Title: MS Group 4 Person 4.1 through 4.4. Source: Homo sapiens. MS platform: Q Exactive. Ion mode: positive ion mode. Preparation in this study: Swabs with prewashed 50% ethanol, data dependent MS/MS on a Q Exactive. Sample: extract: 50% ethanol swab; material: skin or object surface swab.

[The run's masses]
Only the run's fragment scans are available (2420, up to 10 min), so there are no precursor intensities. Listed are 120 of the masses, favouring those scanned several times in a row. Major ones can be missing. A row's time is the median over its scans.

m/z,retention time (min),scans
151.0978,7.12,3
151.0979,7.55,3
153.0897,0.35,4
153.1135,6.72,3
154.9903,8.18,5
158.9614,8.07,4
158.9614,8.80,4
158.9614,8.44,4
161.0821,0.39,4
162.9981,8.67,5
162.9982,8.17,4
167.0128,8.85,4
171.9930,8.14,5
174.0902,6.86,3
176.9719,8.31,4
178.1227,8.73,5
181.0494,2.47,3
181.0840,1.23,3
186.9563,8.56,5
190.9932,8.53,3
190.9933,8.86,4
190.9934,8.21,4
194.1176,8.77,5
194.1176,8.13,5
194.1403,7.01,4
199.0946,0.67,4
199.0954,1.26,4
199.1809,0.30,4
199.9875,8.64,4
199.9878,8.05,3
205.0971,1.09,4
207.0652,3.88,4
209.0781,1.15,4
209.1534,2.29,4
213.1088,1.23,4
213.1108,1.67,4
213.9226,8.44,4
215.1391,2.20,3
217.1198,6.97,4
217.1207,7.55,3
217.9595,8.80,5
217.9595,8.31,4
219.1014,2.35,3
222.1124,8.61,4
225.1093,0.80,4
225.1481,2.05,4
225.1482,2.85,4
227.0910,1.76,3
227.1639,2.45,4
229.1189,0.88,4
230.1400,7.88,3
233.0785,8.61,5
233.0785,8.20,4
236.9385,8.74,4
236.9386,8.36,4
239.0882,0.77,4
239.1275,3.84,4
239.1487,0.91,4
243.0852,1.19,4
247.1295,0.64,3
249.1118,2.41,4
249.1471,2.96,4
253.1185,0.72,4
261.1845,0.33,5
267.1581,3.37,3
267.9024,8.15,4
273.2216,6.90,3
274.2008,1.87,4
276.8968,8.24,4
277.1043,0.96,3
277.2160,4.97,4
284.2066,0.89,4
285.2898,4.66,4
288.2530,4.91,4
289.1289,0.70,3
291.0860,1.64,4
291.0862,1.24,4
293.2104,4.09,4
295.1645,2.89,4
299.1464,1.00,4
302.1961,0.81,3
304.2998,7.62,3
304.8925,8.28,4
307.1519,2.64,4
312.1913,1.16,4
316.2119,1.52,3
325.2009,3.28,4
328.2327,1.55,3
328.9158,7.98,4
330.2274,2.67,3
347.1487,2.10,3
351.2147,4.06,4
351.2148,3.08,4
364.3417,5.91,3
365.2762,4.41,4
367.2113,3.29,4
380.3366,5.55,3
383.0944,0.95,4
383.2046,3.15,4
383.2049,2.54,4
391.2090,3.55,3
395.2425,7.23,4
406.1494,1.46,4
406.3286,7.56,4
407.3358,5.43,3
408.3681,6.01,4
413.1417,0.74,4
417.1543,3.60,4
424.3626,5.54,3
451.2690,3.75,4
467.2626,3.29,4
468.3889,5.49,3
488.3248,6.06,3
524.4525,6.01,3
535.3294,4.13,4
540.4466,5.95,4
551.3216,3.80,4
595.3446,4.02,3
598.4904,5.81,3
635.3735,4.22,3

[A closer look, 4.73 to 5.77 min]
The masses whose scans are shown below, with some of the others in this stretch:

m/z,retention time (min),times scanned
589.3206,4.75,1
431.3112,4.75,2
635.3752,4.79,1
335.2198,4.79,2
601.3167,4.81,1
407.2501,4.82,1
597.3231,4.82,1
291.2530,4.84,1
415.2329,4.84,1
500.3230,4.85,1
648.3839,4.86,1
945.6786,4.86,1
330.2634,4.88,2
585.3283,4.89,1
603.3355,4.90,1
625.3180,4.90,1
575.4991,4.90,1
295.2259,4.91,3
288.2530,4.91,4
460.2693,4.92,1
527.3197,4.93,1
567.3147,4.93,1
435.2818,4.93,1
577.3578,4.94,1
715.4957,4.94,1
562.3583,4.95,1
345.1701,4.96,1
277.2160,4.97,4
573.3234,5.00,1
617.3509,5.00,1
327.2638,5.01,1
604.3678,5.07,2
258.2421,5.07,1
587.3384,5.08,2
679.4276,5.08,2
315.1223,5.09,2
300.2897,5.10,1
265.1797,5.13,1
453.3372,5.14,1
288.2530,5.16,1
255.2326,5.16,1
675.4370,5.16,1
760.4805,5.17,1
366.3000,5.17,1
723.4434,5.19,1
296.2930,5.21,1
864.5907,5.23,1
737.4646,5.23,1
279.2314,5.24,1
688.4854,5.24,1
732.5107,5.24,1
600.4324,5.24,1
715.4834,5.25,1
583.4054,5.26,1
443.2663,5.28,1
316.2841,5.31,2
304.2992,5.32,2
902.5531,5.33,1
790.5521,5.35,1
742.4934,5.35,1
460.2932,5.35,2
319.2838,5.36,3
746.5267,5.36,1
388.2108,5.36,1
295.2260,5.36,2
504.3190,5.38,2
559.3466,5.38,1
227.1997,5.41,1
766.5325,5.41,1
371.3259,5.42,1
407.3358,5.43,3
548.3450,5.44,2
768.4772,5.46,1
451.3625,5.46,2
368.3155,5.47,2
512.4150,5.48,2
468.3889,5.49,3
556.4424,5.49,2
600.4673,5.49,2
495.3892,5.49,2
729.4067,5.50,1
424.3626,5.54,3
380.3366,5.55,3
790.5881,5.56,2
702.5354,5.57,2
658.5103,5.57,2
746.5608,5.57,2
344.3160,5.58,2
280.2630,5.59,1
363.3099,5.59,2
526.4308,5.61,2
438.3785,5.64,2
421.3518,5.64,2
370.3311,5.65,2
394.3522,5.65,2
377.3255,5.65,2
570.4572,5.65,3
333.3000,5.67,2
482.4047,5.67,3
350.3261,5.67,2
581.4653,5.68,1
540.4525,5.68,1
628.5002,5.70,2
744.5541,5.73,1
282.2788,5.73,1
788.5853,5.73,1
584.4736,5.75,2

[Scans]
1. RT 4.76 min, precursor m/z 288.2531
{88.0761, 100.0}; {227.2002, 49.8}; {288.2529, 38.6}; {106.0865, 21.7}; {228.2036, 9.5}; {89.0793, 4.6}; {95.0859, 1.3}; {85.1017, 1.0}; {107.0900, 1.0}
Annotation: Level 2: Lauryl diethanolamide | C16H33NO3 | [M+H]+ | CCCCCCCCCCCC(=O)N(CCO)CCO The spectrum does not place double bonds or branches.
Fragment ions:
- m/z 85.1017 C6H13+
- m/z 88.0761 C4H10NO+
- m/z 95.0859 C7H11+
- m/z 106.0865 C4H12NO2+
- m/z 227.2002 C14H27O2+ loss of C2H7NO
- m/z 288.2529 precursor

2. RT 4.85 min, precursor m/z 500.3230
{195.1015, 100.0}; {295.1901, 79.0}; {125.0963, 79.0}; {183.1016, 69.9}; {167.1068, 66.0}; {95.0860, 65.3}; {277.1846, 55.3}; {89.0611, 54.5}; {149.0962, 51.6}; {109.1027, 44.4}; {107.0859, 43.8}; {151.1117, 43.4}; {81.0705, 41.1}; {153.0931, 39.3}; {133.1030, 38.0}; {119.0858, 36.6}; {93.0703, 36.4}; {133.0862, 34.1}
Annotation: Likely formula C26H42O8 ([M+NH4]+, ion C26H46NO8+).
Fragment ions:
- m/z 81.0705 C6H9+
- m/z 93.0703 C7H9+
- m/z 95.0860 C7H11+
- m/z 107.0859 C8H11+
- m/z 119.0858 C9H11+
- m/z 125.0963 C8H13O+
- m/z 133.0862 C6H13O3+
- m/z 149.0962 C10H13O+
- m/z 151.1117 C10H15O+
- m/z 167.1068 C10H15O2+
- m/z 183.1016 C10H15O3+
- m/z 195.1015 C11H15O3+
- m/z 295.1901 C17H27O4+

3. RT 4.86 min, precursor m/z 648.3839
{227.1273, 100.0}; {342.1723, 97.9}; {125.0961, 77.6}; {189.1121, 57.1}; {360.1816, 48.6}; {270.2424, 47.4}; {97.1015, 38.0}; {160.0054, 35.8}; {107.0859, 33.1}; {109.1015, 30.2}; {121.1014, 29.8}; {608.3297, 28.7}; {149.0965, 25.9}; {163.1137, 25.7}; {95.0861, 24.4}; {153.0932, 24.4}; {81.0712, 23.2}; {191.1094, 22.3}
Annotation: Small ions: 149.0965 C10H13O+, 125.0961 C8H13O+, 121.1014 C9H13+, 109.1015 C8H13+, 107.0859 C8H11+, 97.1015 C7H13+, 95.0861 C7H11+. Formula: undetermined. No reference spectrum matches.

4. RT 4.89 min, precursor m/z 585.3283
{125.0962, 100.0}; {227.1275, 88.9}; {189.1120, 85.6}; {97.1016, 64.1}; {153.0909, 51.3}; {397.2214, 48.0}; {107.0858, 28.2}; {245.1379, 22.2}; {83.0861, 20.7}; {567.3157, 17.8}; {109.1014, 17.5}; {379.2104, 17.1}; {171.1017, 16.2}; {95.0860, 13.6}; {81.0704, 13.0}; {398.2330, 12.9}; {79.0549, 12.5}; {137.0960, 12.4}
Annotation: Best ion formula, uncertain: C30H49O11+.
Fragment ions:
- m/z 79.0549 C6H7+
- m/z 81.0704 C6H9+
- m/z 83.0861 C6H11+
- m/z 95.0860 C7H11+
- m/z 97.1016 C7H13+
- m/z 107.0858 C8H11+
- m/z 109.1014 C8H13+
- m/z 125.0962 C8H13O+
- m/z 137.0960 C9H13O+
- m/z 153.0909 C9H13O2+
- m/z 171.1017 C9H15O3+
- m/z 189.1120 C9H17O4+
- m/z 227.1275 C12H19O4+
- m/z 245.1379 C12H21O5+
- m/z 379.2104 C21H31O6+
- m/z 397.2214 C21H33O7+
- m/z 567.3157 C30H47O10+ loss of H2O

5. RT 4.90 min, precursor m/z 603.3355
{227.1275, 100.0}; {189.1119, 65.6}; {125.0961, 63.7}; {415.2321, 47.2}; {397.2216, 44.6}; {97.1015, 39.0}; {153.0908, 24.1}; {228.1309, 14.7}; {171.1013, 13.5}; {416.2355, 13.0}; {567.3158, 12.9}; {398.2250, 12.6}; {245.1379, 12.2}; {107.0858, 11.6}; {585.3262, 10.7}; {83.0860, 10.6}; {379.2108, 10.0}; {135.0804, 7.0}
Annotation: Best ion formula, uncertain: C30H51O12+.
Fragment ions:
- m/z 83.0860 C6H11+
- m/z 97.1015 C7H13+
- m/z 107.0858 C8H11+
- m/z 125.0961 C8H13O+
- m/z 135.0804 C9H11O+
- m/z 153.0908 C9H13O2+
- m/z 171.1013 C9H15O3+
- m/z 189.1119 C9H17O4+
- m/z 227.1275 C12H19O4+
- m/z 245.1379 C12H21O5+
- m/z 379.2108 C21H31O6+
- m/z 397.2216 C21H33O7+
- m/z 415.2321 C21H35O8+
- m/z 567.3158 C30H47O10+ loss of 2 H2O
- m/z 585.3262 C30H49O11+ loss of H2O

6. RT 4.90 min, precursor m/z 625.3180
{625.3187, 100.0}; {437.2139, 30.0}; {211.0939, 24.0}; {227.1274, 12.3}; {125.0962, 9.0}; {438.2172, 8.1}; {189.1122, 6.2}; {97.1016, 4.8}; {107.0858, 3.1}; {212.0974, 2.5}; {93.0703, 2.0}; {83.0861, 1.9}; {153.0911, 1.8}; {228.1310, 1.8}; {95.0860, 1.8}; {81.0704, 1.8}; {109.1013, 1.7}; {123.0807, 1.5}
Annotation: Best ion formula, uncertain: C30H50NaO12+.
Fragment ions:
- m/z 81.0704 C6H9+
- m/z 83.0861 C6H11+
- m/z 93.0703 C7H9+
- m/z 95.0860 C7H11+
- m/z 97.1016 C7H13+
- m/z 107.0858 C8H11+
- m/z 109.1013 C8H13+
- m/z 123.0807 C8H11O+
- m/z 125.0962 C8H13O+
- m/z 153.0911 C9H13O2+
- m/z 189.1122 C9H17O4+
- m/z 211.0939 C9H16NaO4+
- m/z 227.1274 C12H19O4+
- m/z 437.2139 C21H34NaO8+
- m/z 625.3187 precursor

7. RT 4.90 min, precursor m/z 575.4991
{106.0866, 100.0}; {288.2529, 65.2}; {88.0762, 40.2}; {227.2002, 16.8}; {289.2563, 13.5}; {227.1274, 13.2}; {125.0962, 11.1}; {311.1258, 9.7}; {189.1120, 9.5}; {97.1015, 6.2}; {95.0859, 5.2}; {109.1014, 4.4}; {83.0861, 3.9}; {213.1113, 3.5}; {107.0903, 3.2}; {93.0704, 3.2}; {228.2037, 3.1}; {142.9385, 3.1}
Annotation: Appears at about the same time as scan 1, and the two masses fit one molecule, C16H33NO3, as [M+H]+ there and [2M+H]+ here. That would make the ion C32H67N2O6+.
Fragment ions:
- m/z 88.0762 C4H10NO+
- m/z 95.0859 C7H11+
- m/z 97.1015 C7H13+
- m/z 106.0866 C4H12NO2+
- m/z 109.1014 C8H13+
- m/z 125.0962 C8H13O+
- m/z 189.1120 C9H17O4+
- m/z 227.1274 C12H19O4+
- m/z 227.2002 C14H27O2+
- m/z 288.2529 C16H34NO3+

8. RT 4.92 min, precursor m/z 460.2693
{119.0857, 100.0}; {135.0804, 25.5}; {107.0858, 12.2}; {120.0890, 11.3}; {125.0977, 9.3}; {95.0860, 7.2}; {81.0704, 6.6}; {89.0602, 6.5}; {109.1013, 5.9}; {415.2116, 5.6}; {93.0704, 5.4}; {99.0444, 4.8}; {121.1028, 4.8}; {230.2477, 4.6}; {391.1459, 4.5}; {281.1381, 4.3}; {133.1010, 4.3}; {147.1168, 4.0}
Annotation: Best formula C25H35N5O2 as [M+Na]+; not identified further.
Fragment ions:
- m/z 81.0704 C6H9+
- m/z 93.0704 C7H9+
- m/z 95.0860 C7H11+
- m/z 99.0444 C5H7O2+
- m/z 107.0858 C8H11+
- m/z 109.1013 C8H13+
- m/z 119.0857 C9H11+
- m/z 133.1010 C10H13+
- m/z 135.0804 C9H11O+
- m/z 147.1168 C11H15+
- m/z 281.1381 C14H18N4NaO+
- m/z 415.2116 C23H28N4NaO2+ loss of C2H7N

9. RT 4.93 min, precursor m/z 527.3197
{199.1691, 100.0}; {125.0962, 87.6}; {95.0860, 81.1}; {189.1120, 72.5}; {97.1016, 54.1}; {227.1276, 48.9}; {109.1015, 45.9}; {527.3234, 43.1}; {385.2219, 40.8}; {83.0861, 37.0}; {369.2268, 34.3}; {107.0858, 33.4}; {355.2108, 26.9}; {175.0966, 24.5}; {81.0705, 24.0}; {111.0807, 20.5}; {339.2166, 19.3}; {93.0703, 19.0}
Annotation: Small ions: 125.0962 C8H13O+, 111.0807 C7H11O+, 109.1015 C8H13+, 107.0858 C8H11+, 97.1016 C7H13+, 95.0860 C7H11+, 93.0703 C7H9+, 83.0861 C6H11+, 81.0705 C6H9+. Formula: undetermined. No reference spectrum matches.

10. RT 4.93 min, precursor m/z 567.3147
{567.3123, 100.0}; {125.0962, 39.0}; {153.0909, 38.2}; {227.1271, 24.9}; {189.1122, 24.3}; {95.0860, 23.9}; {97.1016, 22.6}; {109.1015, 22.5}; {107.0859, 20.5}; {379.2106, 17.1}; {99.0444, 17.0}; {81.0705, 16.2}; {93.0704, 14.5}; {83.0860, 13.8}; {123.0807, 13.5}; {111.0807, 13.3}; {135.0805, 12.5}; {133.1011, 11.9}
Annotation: Likely formula C28H48O10 ([M+Na]+, ion C28H48NaO10+). This ion alone may not settle the call.
Fragment ions:
- m/z 81.0705 C6H9+
- m/z 83.0860 C6H11+
- m/z 93.0704 C7H9+
- m/z 95.0860 C7H11+
- m/z 97.1016 C7H13+
- m/z 99.0444 C5H7O2+
- m/z 107.0859 C8H11+
- m/z 109.1015 C8H13+
- m/z 111.0807 C7H11O+
- m/z 123.0807 C8H11O+
- m/z 125.0962 C8H13O+
- m/z 133.1011 C10H13+
- m/z 135.0805 C9H11O+
- m/z 153.0909 C9H13O2+
- m/z 189.1122 C9H17O4+
- m/z 227.1271 C12H19O4+
- m/z 567.3123 precursor

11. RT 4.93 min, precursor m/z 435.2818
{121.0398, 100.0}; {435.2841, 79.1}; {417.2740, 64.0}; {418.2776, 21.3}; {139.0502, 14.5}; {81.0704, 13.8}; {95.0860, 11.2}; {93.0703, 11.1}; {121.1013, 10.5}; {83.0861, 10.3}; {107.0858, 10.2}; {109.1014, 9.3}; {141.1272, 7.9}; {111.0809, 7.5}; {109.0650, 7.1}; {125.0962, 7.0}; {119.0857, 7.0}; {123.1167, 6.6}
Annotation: Small ions: 141.1272 C9H17O+, 139.0502 C6H7N2O2+, 125.0962 C8H13O+, 123.1167 C9H15+, 121.1013 C9H13+, 119.0857 C9H11+, 111.0809 C7H11O+, 109.1014 C8H13+, 109.0650 C7H9O+, 107.0858 C8H11+, 95.0860 C7H11+, 93.0703 C7H9+, 83.0861 C6H11+, 81.0704 C6H9+. Formula: undetermined. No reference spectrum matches.

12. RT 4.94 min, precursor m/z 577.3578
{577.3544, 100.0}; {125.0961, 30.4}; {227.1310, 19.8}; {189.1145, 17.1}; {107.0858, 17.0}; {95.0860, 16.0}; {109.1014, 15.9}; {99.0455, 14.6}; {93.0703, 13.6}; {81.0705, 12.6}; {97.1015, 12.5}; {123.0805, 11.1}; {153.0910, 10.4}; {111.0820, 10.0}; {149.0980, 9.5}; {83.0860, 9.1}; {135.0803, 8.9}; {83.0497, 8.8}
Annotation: Tentatively CCCCCCCCC(=O)OCCOCCOCCOCCOCCOCCOCCOCCOCCO (C27H54O11, [M+Na]+). This ion alone may not settle the call.
Fragment ions:
- m/z 81.0705 C6H9+
- m/z 83.0497 C5H7O+
- m/z 83.0860 C6H11+
- m/z 93.0703 C7H9+
- m/z 95.0860 C7H11+
- m/z 97.1015 C7H13+
- m/z 107.0858 C8H11+
- m/z 109.1014 C8H13+
- m/z 123.0805 C8H11O+
- m/z 125.0961 C8H13O+
- m/z 135.0803 C9H11O+
- m/z 153.0910 C9H13O2+
- m/z 577.3544 precursor

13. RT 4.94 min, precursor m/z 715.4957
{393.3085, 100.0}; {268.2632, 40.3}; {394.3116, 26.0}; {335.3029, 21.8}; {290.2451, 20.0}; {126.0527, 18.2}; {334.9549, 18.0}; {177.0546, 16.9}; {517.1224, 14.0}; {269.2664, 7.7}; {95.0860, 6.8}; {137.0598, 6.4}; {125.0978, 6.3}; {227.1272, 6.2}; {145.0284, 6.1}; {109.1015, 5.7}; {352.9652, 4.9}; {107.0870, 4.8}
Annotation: Small ions: 109.1015 C8H13+, 95.0860 C7H11+. Formula: undetermined. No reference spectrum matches.

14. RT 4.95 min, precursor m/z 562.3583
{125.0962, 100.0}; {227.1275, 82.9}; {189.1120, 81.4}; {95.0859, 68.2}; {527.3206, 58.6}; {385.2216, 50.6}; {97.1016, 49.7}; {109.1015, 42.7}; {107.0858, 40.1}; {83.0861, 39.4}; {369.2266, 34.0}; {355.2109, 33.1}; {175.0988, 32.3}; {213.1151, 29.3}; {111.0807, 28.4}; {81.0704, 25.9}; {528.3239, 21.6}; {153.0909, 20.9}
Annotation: Comes out with scan 10, and the two masses fit one molecule, C28H48O10, as [M+Na]+ there and [M+NH4]+ here. The ion is then C28H52NO10+.
Fragment ions:
- m/z 81.0704 C6H9+
- m/z 83.0861 C6H11+
- m/z 95.0859 C7H11+
- m/z 97.1016 C7H13+
- m/z 107.0858 C8H11+
- m/z 109.1015 C8H13+
- m/z 111.0807 C7H11O+
- m/z 125.0962 C8H13O+
- m/z 153.0909 C9H13O2+
- m/z 175.0988 C11H13NO+•
- m/z 189.1120 C9H17O4+
- m/z 213.1151 C14H15NO+•
- m/z 227.1275 C12H19O4+
- m/z 355.2109 C19H31O6+
- m/z 369.2266 C20H33O6+
- m/z 385.2216 C20H33O7+
- m/z 527.3206 C28H47O9+ loss of H2O + NH3

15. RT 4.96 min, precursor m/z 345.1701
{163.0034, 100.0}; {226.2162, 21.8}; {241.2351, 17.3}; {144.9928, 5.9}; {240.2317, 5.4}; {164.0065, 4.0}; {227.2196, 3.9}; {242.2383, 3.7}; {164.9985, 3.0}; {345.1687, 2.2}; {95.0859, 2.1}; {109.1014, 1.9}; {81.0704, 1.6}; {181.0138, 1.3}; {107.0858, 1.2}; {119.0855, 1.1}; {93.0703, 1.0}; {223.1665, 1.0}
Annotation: Likely formula C15H30O5S ([M+Na]+, ion C15H30NaO5S+).
Possible structures for C15H30O5S [M+Na]+ (probability):
- 1-dodecanoyloxypropane-1-sulfonic acid, CCCCCCCCCCCC(=O)OC(CC)S(=O)(=O)O (0.06)
- 2-hydroxypropylsulfonyl dodecanoate, CCCCCCCCCCCC(=O)OS(=O)(=O)CC(C)O (0.04)
- not listed (0.90)
Fragment ions:
- m/z 144.9928 C3H6NaO3S+
- m/z 345.1687 precursor

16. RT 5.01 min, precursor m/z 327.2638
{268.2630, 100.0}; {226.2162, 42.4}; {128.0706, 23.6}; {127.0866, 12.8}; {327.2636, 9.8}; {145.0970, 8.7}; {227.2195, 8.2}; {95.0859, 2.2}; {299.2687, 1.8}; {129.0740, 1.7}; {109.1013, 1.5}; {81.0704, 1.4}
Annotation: Likely formula C18H34N2O3 ([M+H]+, ion C18H35N2O3+).
Fragment ions:
- m/z 127.0866 C6H11N2O+
- m/z 128.0706 C6H10NO2+
- m/z 145.0970 C6H13N2O2+
- m/z 226.2162 C14H28NO+
- m/z 268.2630 C17H34NO+ loss of CHNO2
- m/z 327.2636 precursor

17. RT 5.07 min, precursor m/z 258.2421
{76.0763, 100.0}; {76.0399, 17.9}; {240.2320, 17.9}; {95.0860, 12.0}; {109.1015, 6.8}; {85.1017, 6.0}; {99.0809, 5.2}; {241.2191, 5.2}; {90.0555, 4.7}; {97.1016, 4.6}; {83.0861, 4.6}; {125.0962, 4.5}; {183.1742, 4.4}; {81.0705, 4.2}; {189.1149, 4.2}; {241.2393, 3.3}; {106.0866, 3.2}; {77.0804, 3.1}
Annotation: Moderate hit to Lauric isopropanolamide, CCCCCCCCCCCC(=O)NCC(C)O; C15H31NO2 as [M+H]+. The formula is firmer than the structure. Branching and double-bond position are not determined by this spectrum.
Fragment ions:
- m/z 76.0763 C3H10NO+
- m/z 81.0705 C6H9+
- m/z 83.0861 C6H11+
- m/z 85.1017 C6H13+
- m/z 95.0860 C7H11+
- m/z 97.1016 C7H13+
- m/z 109.1015 C8H13+
- m/z 183.1742 C12H23O+ loss of C3H9NO
- m/z 240.2320 C15H30NO+ loss of H2O

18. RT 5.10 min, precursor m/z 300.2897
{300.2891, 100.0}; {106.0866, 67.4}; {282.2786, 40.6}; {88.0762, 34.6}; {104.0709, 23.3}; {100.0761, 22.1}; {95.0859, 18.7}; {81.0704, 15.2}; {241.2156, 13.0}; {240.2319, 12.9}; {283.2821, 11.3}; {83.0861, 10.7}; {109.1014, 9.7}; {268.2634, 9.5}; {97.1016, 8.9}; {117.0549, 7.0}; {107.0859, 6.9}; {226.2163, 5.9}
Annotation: Best ion formula, uncertain: C18H38NO2+.
Fragment ions:
- m/z 81.0704 C6H9+
- m/z 83.0861 C6H11+
- m/z 88.0762 C4H10NO+
- m/z 95.0859 C7H11+
- m/z 97.1016 C7H13+
- m/z 100.0761 C5H10NO+
- m/z 104.0709 C4H10NO2+
- m/z 106.0866 C4H12NO2+
- m/z 107.0859 C8H11+
- m/z 109.1014 C8H13+
- m/z 226.2163 C14H28NO+ loss of C4H10O
- m/z 240.2319 C15H30NO+ loss of C3H8O
- m/z 241.2156 C15H29O2+ loss of C3H9N
- m/z 268.2634 C17H34NO+ loss of CH4O
- m/z 282.2786 C18H36NO+ loss of H2O
- m/z 300.2891 precursor

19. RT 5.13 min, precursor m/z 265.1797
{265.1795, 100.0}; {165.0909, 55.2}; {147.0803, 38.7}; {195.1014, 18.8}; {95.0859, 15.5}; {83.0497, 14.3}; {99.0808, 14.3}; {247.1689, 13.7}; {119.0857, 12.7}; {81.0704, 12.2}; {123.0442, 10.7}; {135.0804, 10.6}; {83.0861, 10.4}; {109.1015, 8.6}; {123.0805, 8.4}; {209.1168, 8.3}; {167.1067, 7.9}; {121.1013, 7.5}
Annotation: The ion is C16H25O3+.
Fragment ions:
- m/z 81.0704 C6H9+
- m/z 83.0497 C5H7O+
- m/z 83.0861 C6H11+
- m/z 95.0859 C7H11+
- m/z 99.0808 C6H11O+
- m/z 109.1015 C8H13+
- m/z 119.0857 C9H11+
- m/z 121.1013 C9H13+
- m/z 123.0442 C7H7O2+
- m/z 123.0805 C8H11O+
- m/z 135.0804 C9H11O+
- m/z 147.0803 C10H11O+
- m/z 165.0909 C10H13O2+
- m/z 167.1067 C10H15O2+ loss of C6H10O
- m/z 195.1014 C11H15O3+ loss of C5H10
- m/z 209.1168 C12H17O3+ loss of C4H8
- m/z 247.1689 C16H23O2+ loss of H2O
- m/z 265.1795 precursor

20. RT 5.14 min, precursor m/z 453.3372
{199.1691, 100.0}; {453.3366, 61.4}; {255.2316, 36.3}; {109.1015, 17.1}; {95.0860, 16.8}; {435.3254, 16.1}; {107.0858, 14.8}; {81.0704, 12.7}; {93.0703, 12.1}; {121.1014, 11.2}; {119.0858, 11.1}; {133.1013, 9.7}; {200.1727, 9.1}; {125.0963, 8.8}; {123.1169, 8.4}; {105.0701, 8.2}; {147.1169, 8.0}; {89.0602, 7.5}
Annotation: The ion is C30H45O3+.
Fragment ions:
- m/z 81.0704 C6H9+
- m/z 93.0703 C7H9+
- m/z 95.0860 C7H11+
- m/z 105.0701 C8H9+
- m/z 107.0858 C8H11+
- m/z 109.1015 C8H13+
- m/z 119.0858 C9H11+
- m/z 121.1014 C9H13+
- m/z 123.1169 C9H15+
- m/z 125.0963 C8H13O+
- m/z 133.1013 C10H13+
- m/z 147.1169 C11H15+
- m/z 199.1691 C12H23O2+
- m/z 255.2316 C16H31O2+
- m/z 435.3254 C30H43O2+ loss of H2O
- m/z 453.3366 precursor

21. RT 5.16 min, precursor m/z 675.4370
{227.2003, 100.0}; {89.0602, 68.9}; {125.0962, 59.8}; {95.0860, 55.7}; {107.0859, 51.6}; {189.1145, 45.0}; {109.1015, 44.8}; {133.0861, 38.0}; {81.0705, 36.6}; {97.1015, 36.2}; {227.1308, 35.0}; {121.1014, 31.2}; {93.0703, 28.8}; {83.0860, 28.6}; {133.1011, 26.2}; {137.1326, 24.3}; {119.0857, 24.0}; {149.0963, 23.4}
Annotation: Small ions: 149.0963 C10H13O+, 137.1326 C10H17+, 133.1011 C10H13+, 133.0861 C6H13O3+, 125.0962 C8H13O+, 121.1014 C9H13+, 119.0857 C9H11+, 109.1015 C8H13+, 107.0859 C8H11+, 97.1015 C7H13+, 95.0860 C7H11+, 93.0703 C7H9+, 89.0602 C4H9O2+, 83.0860 C6H11+, 81.0705 C6H9+. Formula: undetermined. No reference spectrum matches.

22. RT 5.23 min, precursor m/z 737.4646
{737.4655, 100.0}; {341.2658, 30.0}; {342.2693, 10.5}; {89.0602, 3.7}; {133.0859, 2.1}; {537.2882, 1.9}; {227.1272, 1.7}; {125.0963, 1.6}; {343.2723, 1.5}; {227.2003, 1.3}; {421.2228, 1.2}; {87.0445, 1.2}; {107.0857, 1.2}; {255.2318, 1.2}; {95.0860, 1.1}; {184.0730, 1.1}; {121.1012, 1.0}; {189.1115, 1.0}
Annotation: Likely formula C35H70O14 ([M+Na]+, ion C35H70NaO14+). This ion alone may not settle the call.
Fragment ions:
- m/z 89.0602 C4H9O2+
- m/z 125.0963 C8H13O+
- m/z 133.0859 C6H13O3+
- m/z 227.1272 C12H19O4+
- m/z 227.2003 C14H27O2+
- m/z 341.2658 C18H38NaO4+
- m/z 537.2882 C23H46NaO12+
- m/z 737.4655 precursor

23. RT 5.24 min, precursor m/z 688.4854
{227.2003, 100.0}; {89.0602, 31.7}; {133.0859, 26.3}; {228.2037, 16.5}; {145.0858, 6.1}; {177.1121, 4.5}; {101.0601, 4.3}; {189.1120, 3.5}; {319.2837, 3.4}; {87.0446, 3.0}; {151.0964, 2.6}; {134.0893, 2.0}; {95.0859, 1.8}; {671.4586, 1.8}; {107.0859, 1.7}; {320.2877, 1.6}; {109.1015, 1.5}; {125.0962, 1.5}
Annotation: Likely formula C33H66O13 ([M+NH4]+, ion C33H70NO13+).
Possible structures for C33H66O13 [M+NH4]+ (probability):
- CCCCCCCCCCCC(=O)OCCOCCOCCOCCOCCOCC(O)COCCOCCOCCOCCO (in silico) (0.09)
- CCCCCCCCCCCC(=O)OCCOCCOCCOCCOCCOCCOCCOCCOCCOCC(O)CO (in silico) (0.05)
- not listed (0.86)
Fragment ions:
- m/z 89.0602 C4H9O2+
- m/z 101.0601 C5H9O2+
- m/z 133.0859 C6H13O3+
- m/z 145.0858 C7H13O3+
- m/z 177.1121 C8H17O4+
- m/z 227.2003 C14H27O2+

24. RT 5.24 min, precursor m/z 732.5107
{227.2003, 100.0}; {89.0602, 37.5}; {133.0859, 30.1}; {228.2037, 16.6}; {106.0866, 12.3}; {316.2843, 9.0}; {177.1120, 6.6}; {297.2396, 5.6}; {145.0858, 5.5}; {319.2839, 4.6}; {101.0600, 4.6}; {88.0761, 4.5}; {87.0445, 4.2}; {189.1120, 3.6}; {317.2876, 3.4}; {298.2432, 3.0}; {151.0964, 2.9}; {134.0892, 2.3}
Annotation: Appears at about the same time as scan 22, and together they fit one molecule, C35H70O14, as [M+Na]+ there and [M+NH4]+ here. The ion is then C35H74NO14+.
Possible structures for C35H70O14 [M+NH4]+ (probability):
- CCCCCCCCCCCC(=O)OCCOCCOCCOCCOCCOCCOCCOCCOCCOCCOCC(O)CO (in silico) (0.06)
- CCCCCCCCCCCC(=O)OCCOCCOCCOCCOCCOCCOCC(O)COCCOCCOCCOCCO (in silico) (0.05)
- CCCCCCCCCCCC(=O)OCCOCC(O)COCCOCCOCCOCCOCCOCCOCCOCCOCCO (in silico) (0.04)
- not listed (0.85)
Fragment ions:
- m/z 87.0445 C4H7O2+
- m/z 89.0602 C4H9O2+
- m/z 101.0600 C5H9O2+
- m/z 133.0859 C6H13O3+
- m/z 145.0858 C7H13O3+
- m/z 177.1120 C8H17O4+
- m/z 227.2003 C14H27O2+
- m/z 316.2843 C18H38NO3+
- m/z 319.2839 C18H39O4+

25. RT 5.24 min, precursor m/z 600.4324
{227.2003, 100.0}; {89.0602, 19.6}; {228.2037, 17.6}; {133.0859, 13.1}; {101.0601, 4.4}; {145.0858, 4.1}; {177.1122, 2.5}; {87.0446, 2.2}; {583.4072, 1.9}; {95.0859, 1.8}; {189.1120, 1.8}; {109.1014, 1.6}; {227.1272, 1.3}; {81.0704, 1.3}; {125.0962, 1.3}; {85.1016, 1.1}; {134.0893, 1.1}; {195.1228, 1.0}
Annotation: Likely formula C29H58O11 ([M+NH4]+, ion C29H62NO11+).
Possible structures for C29H58O11 [M+NH4]+ (probability):
- CCCCCCCCCCCC(=O)OCCOCCOCCOCCOCC(O)COCCOCCOCCO (in silico) (0.05)
- CCCCCCCCCCCC(=O)OCCOCC(O)COCCOCCOCCOCCOCCOCCO (in silico) (0.04)
- CCCCCCCCCCCC(=O)OCCOCCOCCOCCOCCOCCOCCOCC(O)CO (in silico) (0.03)
- CCCCCCCCCCCC(=O)OCCOCCOCCOCC(O)COCCOCCOCCOCCO (in silico) (0.03)
- not listed (0.85)
Fragment ions:
- m/z 89.0602 C4H9O2+
- m/z 101.0601 C5H9O2+
- m/z 133.0859 C6H13O3+
- m/z 145.0858 C7H13O3+
- m/z 227.2003 C14H27O2+

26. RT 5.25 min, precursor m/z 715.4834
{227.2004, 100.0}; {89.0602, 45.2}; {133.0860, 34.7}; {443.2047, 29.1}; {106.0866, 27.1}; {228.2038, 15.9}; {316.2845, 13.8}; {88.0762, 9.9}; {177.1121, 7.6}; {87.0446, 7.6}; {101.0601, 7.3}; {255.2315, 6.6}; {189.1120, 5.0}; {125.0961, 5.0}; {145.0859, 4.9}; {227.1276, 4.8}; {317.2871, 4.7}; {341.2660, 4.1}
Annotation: Comes out with scan 22, and the two masses fit one molecule, C35H70O14, as [M+Na]+ there and [M+H]+ here. The ion is then C35H71O14+.
Fragment ions:
- m/z 87.0446 C4H7O2+
- m/z 89.0602 C4H9O2+
- m/z 101.0601 C5H9O2+
- m/z 125.0961 C8H13O+
- m/z 133.0860 C6H13O3+
- m/z 145.0859 C7H13O3+
- m/z 177.1121 C8H17O4+
- m/z 189.1120 C9H17O4+
- m/z 227.1276 C12H19O4+
- m/z 227.2004 C14H27O2+
- m/z 255.2315 C16H31O2+

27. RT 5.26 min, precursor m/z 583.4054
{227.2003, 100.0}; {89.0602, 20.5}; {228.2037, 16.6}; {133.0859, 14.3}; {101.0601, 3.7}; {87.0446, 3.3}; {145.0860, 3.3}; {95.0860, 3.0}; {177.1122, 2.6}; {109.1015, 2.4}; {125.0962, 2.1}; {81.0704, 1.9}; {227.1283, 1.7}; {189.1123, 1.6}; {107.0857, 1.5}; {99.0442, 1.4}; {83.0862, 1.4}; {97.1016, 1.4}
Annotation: Appears at about the same time as scan 25, and the two masses fit one molecule, C29H58O11, as [M+NH4]+ there and [M+H]+ here. That would make the ion C29H59O11+.
Fragment ions:
- m/z 89.0602 C4H9O2+
- m/z 133.0859 C6H13O3+
- m/z 227.2003 C14H27O2+

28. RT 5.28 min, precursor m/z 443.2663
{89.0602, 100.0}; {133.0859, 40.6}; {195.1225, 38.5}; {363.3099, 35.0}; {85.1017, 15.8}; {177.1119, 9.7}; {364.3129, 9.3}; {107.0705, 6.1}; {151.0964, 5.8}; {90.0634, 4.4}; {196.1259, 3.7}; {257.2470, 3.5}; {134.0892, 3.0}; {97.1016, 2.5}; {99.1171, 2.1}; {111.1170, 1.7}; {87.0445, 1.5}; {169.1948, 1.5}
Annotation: [M+H]+ of C20H42O8S; probably CCCCCCCCCCCCOCCOCCOCCOCCOS(=O)(=O)O or a near isomer.
Fragment ions:
- m/z 85.1017 C6H13+
- m/z 89.0602 C4H9O2+
- m/z 107.0705 C4H11O3+
- m/z 133.0859 C6H13O3+
- m/z 151.0964 C6H15O4+
- m/z 177.1119 C8H17O4+
- m/z 195.1225 C8H19O5+
- m/z 363.3099 C20H43O5+ loss of SO3

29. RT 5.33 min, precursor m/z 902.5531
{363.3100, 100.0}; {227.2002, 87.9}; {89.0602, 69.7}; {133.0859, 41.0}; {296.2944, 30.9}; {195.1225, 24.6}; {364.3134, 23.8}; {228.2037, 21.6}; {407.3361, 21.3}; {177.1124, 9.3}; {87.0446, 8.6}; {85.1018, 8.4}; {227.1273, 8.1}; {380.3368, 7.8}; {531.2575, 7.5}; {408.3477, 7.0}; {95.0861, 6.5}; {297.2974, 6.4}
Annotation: Comes out with scan 28, and together they fit one molecule, C20H42O8S, as [M+H]+ there and [2M+NH4]+ here. [2M+NH4]+ of C20H42O8S; probably CCCCCCCCCCCCOCCOCCOCCOCCOS(=O)(=O)O or a near isomer. Likely class: Organic sulfuric acids and derivatives. This ion alone may not settle the call.
Fragment ions:
- m/z 85.1018 C6H13+
- m/z 87.0446 C4H7O2+
- m/z 89.0602 C4H9O2+
- m/z 95.0861 C7H11+
- m/z 133.0859 C6H13O3+
- m/z 177.1124 C8H17O4+
- m/z 195.1225 C8H19O5+
- m/z 227.1273 C12H19O4+
- m/z 227.2002 C14H27O2+
- m/z 296.2944 C19H38NO+
- m/z 363.3100 C20H43O5+
- m/z 407.3361 C22H47O6+
- m/z 408.3477 C25H46NO3+

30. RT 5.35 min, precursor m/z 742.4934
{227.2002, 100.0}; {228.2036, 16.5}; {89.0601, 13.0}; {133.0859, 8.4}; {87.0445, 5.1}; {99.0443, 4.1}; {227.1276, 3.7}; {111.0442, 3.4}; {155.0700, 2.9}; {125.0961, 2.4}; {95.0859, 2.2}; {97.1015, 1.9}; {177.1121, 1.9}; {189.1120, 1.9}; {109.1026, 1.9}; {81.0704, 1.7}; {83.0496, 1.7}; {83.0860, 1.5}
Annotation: Likely formula C36H68O14 ([M+NH4]+, ion C36H72NO14+).
Fragment ions:
- m/z 87.0445 C4H7O2+
- m/z 89.0601 C4H9O2+
- m/z 99.0443 C5H7O2+
- m/z 133.0859 C6H13O3+
- m/z 227.2002 C14H27O2+

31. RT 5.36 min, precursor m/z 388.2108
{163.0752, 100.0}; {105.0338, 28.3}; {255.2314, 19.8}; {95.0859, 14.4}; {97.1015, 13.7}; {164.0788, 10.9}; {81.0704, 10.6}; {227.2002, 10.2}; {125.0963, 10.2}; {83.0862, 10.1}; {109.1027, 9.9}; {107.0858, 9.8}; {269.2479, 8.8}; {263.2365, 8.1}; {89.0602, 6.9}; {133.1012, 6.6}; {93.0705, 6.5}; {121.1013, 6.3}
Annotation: The ion is C22H30NO5+.
Fragment ions:
- m/z 81.0704 C6H9+
- m/z 83.0862 C6H11+
- m/z 93.0705 C7H9+
- m/z 95.0859 C7H11+
- m/z 97.1015 C7H13+
- m/z 105.0338 C7H5O+
- m/z 107.0858 C8H11+
- m/z 121.1013 C9H13+
- m/z 125.0963 C8H13O+
- m/z 133.1012 C10H13+
- m/z 163.0752 C10H11O2+

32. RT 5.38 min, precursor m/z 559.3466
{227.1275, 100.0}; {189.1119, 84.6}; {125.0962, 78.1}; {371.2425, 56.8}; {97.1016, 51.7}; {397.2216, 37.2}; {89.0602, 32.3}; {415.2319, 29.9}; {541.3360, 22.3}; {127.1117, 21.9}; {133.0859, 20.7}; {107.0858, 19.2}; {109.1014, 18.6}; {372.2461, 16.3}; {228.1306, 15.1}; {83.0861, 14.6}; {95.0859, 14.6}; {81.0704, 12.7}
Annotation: Best ion formula, uncertain: C29H51O10+.
Fragment ions:
- m/z 81.0704 C6H9+
- m/z 83.0861 C6H11+
- m/z 89.0602 C4H9O2+
- m/z 95.0859 C7H11+
- m/z 97.1016 C7H13+
- m/z 107.0858 C8H11+
- m/z 109.1014 C8H13+
- m/z 125.0962 C8H13O+
- m/z 127.1117 C8H15O+
- m/z 133.0859 C6H13O3+
- m/z 189.1119 C9H17O4+
- m/z 227.1275 C12H19O4+
- m/z 371.2425 C20H35O6+
- m/z 397.2216 C21H33O7+
- m/z 415.2319 C21H35O8+
- m/z 541.3360 C29H49O9+ loss of H2O

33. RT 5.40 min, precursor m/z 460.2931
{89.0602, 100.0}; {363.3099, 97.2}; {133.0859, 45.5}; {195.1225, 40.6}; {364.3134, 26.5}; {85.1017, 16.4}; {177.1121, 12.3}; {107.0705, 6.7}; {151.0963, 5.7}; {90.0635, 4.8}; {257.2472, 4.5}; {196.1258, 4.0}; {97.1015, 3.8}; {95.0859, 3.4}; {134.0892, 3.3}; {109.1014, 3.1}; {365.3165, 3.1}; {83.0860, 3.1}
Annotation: Comes out with scan 28, and together they fit one molecule, C20H42O8S, as [M+H]+ there and [M+NH4]+ here. Tentatively CCCCCCCCCCCCOCCOCCOCCOCCOS(=O)(=O)O or a related isomer (C20H42O8S, [M+NH4]+). Likely class: Organic sulfuric acids and derivatives. This scan alone may not settle the call.
Fragment ions:
- m/z 85.1017 C6H13+
- m/z 89.0602 C4H9O2+
- m/z 107.0705 C4H11O3+
- m/z 133.0859 C6H13O3+
- m/z 151.0963 C6H15O4+
- m/z 177.1121 C8H17O4+
- m/z 195.1225 C8H19O5+
- m/z 257.2472 C16H33O2+
- m/z 363.3099 C20H43O5+ loss of H3NO3S

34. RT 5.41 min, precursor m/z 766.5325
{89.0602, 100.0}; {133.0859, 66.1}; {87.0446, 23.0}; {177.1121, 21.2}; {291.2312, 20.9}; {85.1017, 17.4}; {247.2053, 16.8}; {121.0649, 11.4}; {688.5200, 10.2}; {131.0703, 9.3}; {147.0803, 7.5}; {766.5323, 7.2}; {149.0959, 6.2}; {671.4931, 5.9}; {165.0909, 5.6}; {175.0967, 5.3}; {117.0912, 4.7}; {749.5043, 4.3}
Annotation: Tentatively CCCCCCCCCc1ccc(OCCOCCOCCOCCOCCOCCOCCOCCOCCOCCOCCOCCO)cc1 or a related isomer (C39H72O13, [M+NH4]+).
Possible structures for C39H72O13 [M+NH4]+ (probability):
- CCCCCCCCCc1ccc(OCCOCCOCCOCCOCCOCCOCCOCCOCCOCCOCCOCCO)cc1 (0.33)
- CCCCCCC(C)(C)c1ccc(OCCOCCOCCOCCOCCOCCOCCOCCOCCOCCOCCOCCO)cc1 (0.04)
- not listed (0.63)
Fragment ions:
- m/z 85.1017 C6H13+
- m/z 87.0446 C4H7O2+
- m/z 89.0602 C4H9O2+
- m/z 117.0912 C6H13O2+
- m/z 121.0649 C8H9O+
- m/z 131.0703 C6H11O3+
- m/z 133.0859 C6H13O3+
- m/z 147.0803 C10H11O+
- m/z 149.0959 C10H13O+
- m/z 165.0909 C10H13O2+
- m/z 175.0967 C8H15O4+
- m/z 177.1121 C8H17O4+
- m/z 247.2053 C17H27O+
- m/z 291.2312 C19H31O2+
- m/z 671.4931 C34H71O12+ loss of C5H5NO
- m/z 749.5043 C39H73O13+ loss of NH3
- m/z 766.5323 precursor

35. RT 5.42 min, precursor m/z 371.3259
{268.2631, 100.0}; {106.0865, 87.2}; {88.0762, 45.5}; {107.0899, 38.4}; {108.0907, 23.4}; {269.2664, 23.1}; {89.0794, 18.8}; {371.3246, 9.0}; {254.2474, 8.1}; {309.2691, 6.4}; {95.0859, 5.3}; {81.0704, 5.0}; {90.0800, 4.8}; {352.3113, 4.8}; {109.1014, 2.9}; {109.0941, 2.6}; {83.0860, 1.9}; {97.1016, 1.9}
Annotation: Best ion formula, uncertain: C21H43N2O3+. This scan alone may not settle the call.
Fragment ions:
- m/z 81.0704 C6H9+
- m/z 88.0762 C4H10NO+
- m/z 95.0859 C7H11+
- m/z 106.0865 C4H12NO2+
- m/z 254.2474 C16H32NO+
- m/z 268.2631 C17H34NO+
- m/z 371.3246 precursor

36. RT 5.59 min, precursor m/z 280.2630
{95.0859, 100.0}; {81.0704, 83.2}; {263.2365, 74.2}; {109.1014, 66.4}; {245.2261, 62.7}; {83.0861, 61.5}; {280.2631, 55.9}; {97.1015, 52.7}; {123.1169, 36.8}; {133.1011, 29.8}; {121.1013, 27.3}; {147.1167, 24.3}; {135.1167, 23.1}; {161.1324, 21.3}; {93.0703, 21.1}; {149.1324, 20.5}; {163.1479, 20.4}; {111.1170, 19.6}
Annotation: Probably FA 18:2 amide, C18H33NO, as [M+H]+.
Fragment ions:
- m/z 81.0704 C6H9+
- m/z 83.0861 C6H11+
- m/z 93.0703 C7H9+
- m/z 95.0859 C7H11+
- m/z 97.1015 C7H13+
- m/z 109.1014 C8H13+
- m/z 111.1170 C8H15+
- m/z 121.1013 C9H13+
- m/z 123.1169 C9H15+
- m/z 133.1011 C10H13+
- m/z 135.1167 C10H15+
- m/z 147.1167 C11H15+
- m/z 149.1324 C11H17+
- m/z 163.1479 C12H19+
- m/z 245.2261 C18H29+ loss of H2O + NH3
- m/z 263.2365 C18H31O+ loss of NH3
- m/z 280.2631 precursor

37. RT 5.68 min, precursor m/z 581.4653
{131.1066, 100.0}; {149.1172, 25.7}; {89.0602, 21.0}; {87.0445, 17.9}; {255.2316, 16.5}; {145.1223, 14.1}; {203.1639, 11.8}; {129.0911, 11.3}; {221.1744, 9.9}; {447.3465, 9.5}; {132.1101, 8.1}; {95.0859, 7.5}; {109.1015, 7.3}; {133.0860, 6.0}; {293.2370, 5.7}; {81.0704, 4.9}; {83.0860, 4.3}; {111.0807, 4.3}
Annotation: Small ions: 149.1172 C7H17O3+, 145.1223 C8H17O2+, 133.0860 C6H13O3+, 131.1066 C7H15O2+, 129.0911 C7H13O2+, 109.1015 C8H13+, 95.0859 C7H11+, 89.0602 C4H9O2+, 87.0445 C4H7O2+. Formula: undetermined. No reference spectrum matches.

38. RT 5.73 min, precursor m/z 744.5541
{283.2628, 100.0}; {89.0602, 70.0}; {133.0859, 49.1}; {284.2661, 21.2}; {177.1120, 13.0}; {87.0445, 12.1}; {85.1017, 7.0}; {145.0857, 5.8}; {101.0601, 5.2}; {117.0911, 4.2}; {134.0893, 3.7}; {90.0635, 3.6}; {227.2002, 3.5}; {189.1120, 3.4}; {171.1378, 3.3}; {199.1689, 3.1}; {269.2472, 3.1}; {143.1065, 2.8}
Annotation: Best ion formula, uncertain: C38H79O13+. What was isolated is the M+1 isotope of that ion.

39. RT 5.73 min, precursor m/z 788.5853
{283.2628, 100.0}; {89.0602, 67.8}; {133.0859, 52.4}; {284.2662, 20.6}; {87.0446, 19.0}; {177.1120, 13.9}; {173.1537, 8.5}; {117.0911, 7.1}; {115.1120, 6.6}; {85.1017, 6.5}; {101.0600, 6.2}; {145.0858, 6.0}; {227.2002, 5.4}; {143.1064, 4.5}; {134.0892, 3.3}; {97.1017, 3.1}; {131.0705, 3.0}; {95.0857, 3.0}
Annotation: Small ions: 173.1537 C10H21O2+, 145.0858 C7H13O3+, 133.0859 C6H13O3+, 117.0911 C6H13O2+, 115.1120 C7H15O+, 101.0600 C5H9O2+, 89.0602 C4H9O2+, 87.0446 C4H7O2+, 85.1017 C6H13+. Formula: undetermined. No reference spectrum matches.

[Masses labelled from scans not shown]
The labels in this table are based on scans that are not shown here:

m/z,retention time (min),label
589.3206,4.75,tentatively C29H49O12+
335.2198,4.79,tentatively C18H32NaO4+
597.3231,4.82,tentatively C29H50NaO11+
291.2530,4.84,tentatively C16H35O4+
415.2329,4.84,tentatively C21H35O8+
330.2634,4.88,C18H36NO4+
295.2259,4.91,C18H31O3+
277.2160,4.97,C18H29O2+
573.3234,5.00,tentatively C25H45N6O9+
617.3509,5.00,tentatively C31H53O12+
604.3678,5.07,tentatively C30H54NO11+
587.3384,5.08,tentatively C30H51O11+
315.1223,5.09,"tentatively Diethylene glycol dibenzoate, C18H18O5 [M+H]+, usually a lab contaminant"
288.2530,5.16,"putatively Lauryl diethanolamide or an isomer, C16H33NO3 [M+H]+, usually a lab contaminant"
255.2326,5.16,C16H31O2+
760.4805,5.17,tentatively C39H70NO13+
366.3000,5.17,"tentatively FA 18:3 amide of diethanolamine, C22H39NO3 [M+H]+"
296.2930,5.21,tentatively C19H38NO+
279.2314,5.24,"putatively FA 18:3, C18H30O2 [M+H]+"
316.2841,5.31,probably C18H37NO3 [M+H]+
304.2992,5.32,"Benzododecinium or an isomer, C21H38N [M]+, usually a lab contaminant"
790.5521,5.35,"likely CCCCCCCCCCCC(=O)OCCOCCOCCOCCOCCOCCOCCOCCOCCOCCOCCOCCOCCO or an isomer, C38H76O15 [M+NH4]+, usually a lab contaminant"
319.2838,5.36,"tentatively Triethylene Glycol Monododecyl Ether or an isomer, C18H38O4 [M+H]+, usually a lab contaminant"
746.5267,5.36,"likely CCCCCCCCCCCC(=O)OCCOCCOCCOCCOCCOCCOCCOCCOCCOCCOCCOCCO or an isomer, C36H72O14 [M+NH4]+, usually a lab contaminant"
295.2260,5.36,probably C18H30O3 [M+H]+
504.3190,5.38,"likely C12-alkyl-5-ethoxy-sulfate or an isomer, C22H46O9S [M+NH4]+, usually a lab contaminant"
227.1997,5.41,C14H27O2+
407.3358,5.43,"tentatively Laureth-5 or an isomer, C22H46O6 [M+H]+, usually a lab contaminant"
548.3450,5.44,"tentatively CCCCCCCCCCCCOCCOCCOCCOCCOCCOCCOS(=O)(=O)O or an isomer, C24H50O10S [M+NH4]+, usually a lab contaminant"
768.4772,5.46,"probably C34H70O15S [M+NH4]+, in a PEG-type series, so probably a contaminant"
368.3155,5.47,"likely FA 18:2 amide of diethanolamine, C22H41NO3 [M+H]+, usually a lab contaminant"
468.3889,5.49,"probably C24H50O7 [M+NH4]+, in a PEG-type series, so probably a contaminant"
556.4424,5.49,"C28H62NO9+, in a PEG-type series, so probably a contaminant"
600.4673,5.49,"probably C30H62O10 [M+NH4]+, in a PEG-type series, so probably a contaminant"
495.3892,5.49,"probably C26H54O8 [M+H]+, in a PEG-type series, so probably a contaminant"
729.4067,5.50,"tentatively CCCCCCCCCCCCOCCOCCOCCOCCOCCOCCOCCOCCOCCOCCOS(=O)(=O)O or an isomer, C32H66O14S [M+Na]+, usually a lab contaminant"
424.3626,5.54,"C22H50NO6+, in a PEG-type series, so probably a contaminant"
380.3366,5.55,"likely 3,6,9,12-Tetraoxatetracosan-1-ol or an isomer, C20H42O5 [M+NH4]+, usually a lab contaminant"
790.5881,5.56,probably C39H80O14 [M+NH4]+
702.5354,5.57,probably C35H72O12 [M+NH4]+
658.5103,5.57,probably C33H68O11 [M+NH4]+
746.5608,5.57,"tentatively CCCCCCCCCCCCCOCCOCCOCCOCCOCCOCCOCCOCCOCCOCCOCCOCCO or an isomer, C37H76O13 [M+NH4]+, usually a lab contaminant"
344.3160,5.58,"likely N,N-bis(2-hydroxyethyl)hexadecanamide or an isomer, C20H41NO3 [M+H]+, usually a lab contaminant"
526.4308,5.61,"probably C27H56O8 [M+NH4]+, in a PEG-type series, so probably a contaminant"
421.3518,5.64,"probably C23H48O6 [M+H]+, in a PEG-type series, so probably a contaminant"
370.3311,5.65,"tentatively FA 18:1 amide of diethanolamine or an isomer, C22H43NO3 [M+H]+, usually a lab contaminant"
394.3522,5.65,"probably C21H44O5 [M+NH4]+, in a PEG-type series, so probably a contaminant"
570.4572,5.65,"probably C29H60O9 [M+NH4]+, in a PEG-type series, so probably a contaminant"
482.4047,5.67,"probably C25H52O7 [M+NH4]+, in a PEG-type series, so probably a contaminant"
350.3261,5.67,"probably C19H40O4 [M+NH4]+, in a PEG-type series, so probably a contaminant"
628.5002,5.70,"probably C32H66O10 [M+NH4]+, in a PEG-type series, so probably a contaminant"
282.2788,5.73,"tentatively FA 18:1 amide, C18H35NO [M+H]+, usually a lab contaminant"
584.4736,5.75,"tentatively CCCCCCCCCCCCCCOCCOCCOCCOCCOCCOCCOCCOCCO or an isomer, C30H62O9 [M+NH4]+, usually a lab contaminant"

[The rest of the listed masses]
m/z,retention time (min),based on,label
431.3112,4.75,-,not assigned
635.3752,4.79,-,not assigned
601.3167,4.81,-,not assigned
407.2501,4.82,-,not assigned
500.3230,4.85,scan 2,probably C26H42O8 [M+NH4]+
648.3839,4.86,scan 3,not assigned
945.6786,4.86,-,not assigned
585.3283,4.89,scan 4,tentatively C30H49O11+
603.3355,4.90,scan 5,tentatively C30H51O12+
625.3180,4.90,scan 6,tentatively C30H50NaO12+
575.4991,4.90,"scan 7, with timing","probably [2M+H]+ of the molecule that gives 288.2530 (putatively Lauryl diethanolamide or an isomer), usually a lab contaminant"
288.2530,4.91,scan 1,"putatively Lauryl diethanolamide or an isomer, C16H33NO3 [M+H]+, usually a lab contaminant"
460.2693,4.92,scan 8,probably C25H35N5O2 [M+Na]+
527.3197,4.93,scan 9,not assigned
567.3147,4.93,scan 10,probably C28H48O10 [M+Na]+
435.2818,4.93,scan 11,not assigned
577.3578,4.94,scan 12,"tentatively CCCCCCCCC(=O)OCCOCCOCCOCCOCCOCCOCCOCCOCCO, C27H54O11 [M+Na]+, usually a lab contaminant"
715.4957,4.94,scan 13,not assigned
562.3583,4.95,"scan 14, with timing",probably [M+NH4]+ of the molecule that gives 567.3147 (C28H48O10)
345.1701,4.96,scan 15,probably C15H30O5S [M+Na]+
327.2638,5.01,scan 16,probably C18H34N2O3 [M+H]+
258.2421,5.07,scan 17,"tentatively Lauric isopropanolamide or an isomer, C15H31NO2 [M+H]+"
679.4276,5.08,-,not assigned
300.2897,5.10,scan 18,tentatively C18H38NO2+
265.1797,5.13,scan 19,C16H25O3+
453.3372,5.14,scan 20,C30H45O3+
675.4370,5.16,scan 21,not assigned
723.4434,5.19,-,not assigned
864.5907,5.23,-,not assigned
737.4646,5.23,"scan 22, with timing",probably [M+Na]+ of the molecule that gives 732.5107 (C35H70O14)
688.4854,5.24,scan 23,probably C33H66O13 [M+NH4]+
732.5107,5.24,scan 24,probably C35H70O14 [M+NH4]+
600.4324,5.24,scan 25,probably C29H58O11 [M+NH4]+
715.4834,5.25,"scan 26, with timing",probably [M+H]+ of the molecule that gives 732.5107 (C35H70O14)
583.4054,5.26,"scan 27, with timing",probably [M+H]+ of the molecule that gives 600.4324 (C29H58O11)
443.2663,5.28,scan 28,"likely CCCCCCCCCCCCOCCOCCOCCOCCOS(=O)(=O)O or an isomer, C20H42O8S [M+H]+, usually a lab contaminant"
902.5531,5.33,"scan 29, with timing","probably [2M+NH4]+ of the molecule that gives 443.2663 (likely CCCCCCCCCCCCOCCOCCOCCOCCOS(=O)(=O)O or an isomer), usually a lab contaminant"
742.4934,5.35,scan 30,probably C36H68O14 [M+NH4]+
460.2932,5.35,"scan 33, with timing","probably [M+NH4]+ of the molecule that gives 443.2663 (likely CCCCCCCCCCCCOCCOCCOCCOCCOS(=O)(=O)O or an isomer), usually a lab contaminant"
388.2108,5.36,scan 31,C22H30NO5+
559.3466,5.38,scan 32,tentatively C29H51O10+
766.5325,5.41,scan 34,"tentatively CCCCCCCCCc1ccc(OCCOCCOCCOCCOCCOCCOCCOCCOCCOCCOCCOCCO)cc1 or an isomer, C39H72O13 [M+NH4]+, usually a lab contaminant"
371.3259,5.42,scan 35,tentatively C21H43N2O3+
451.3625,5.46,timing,"probably [M+H]+ of the molecule that gives 468.3889 (C24H50O7), in a PEG-type series, so probably a contaminant"
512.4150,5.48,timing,"probably [M+NH4]+ of the molecule that gives 495.3892 (C26H54O8), in a PEG-type series, so probably a contaminant"
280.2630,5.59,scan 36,"likely FA 18:2 amide, C18H33NO [M+H]+"
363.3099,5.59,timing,"probably [M+H]+ of the molecule that gives 380.3366 (likely 3,6,9,12-Tetraoxatetracosan-1-ol or an isomer), usually a lab contaminant"
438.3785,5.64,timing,"probably [M+NH4]+ of the molecule that gives 421.3518 (C23H48O6), in a PEG-type series, so probably a contaminant"
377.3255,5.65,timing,"probably [M+H]+ of the molecule that gives 394.3522 (C21H44O5), in a PEG-type series, so probably a contaminant"
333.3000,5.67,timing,"probably [M+H]+ of the molecule that gives 350.3261 (C19H40O4), in a PEG-type series, so probably a contaminant"
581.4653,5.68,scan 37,not assigned
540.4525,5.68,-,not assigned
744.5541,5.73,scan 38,perhaps an isotope peak of C38H79O13+
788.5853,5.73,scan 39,not assigned

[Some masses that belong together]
- At 4.91 min, 2 masses probably come from one molecule, putatively Lauryl diethanolamide or an isomer (C16H33NO3), usually a lab contaminant: 288.2530 [M+H]+ and 575.4991 [2M+H]+.
- At 4.93 min, 2 masses probably come from one molecule, C28H48O10: 567.3147 [M+Na]+ and 562.3583 [M+NH4]+.
- At 5.24 min, 3 masses probably come from one molecule, C35H70O14: 732.5107 [M+NH4]+, 715.4834 [M+H]+ and 737.4646 [M+Na]+.
- At 5.24 min, 2 masses probably come from one molecule, C29H58O11: 600.4324 [M+NH4]+ and 583.4054 [M+H]+.
- At 5.28 min, 3 masses probably come from one molecule, likely CCCCCCCCCCCCOCCOCCOCCOCCOS(=O)(=O)O or an isomer (C20H42O8S), usually a lab contaminant: 443.2663 [M+H]+, 460.2932 [M+NH4]+ and 902.5531 [2M+NH4]+.
- At 5.49 min, 2 masses probably come from one molecule, C24H50O7, in a PEG-type series, so probably a contaminant: 468.3889 [M+NH4]+ and 451.3625 [M+H]+.
- At 5.49 min, 2 masses probably come from one molecule, C26H54O8, in a PEG-type series, so probably a contaminant: 495.3892 [M+H]+ and 512.4150 [M+NH4]+.
- At 5.55 min, 2 masses probably come from one molecule, likely 3,6,9,12-Tetraoxatetracosan-1-ol or an isomer (C20H42O5), usually a lab contaminant: 380.3366 [M+NH4]+ and 363.3099 [M+H]+.
- At 5.64 min, 2 masses probably come from one molecule, C23H48O6, in a PEG-type series, so probably a contaminant: 421.3518 [M+H]+ and 438.3785 [M+NH4]+.
- At 5.65 min, 2 masses probably come from one molecule, C21H44O5, in a PEG-type series, so probably a contaminant: 394.3522 [M+NH4]+ and 377.3255 [M+H]+.
- At 5.67 min, 2 masses probably come from one molecule, C19H40O4, in a PEG-type series, so probably a contaminant: 350.3261 [M+NH4]+ and 333.3000 [M+H]+.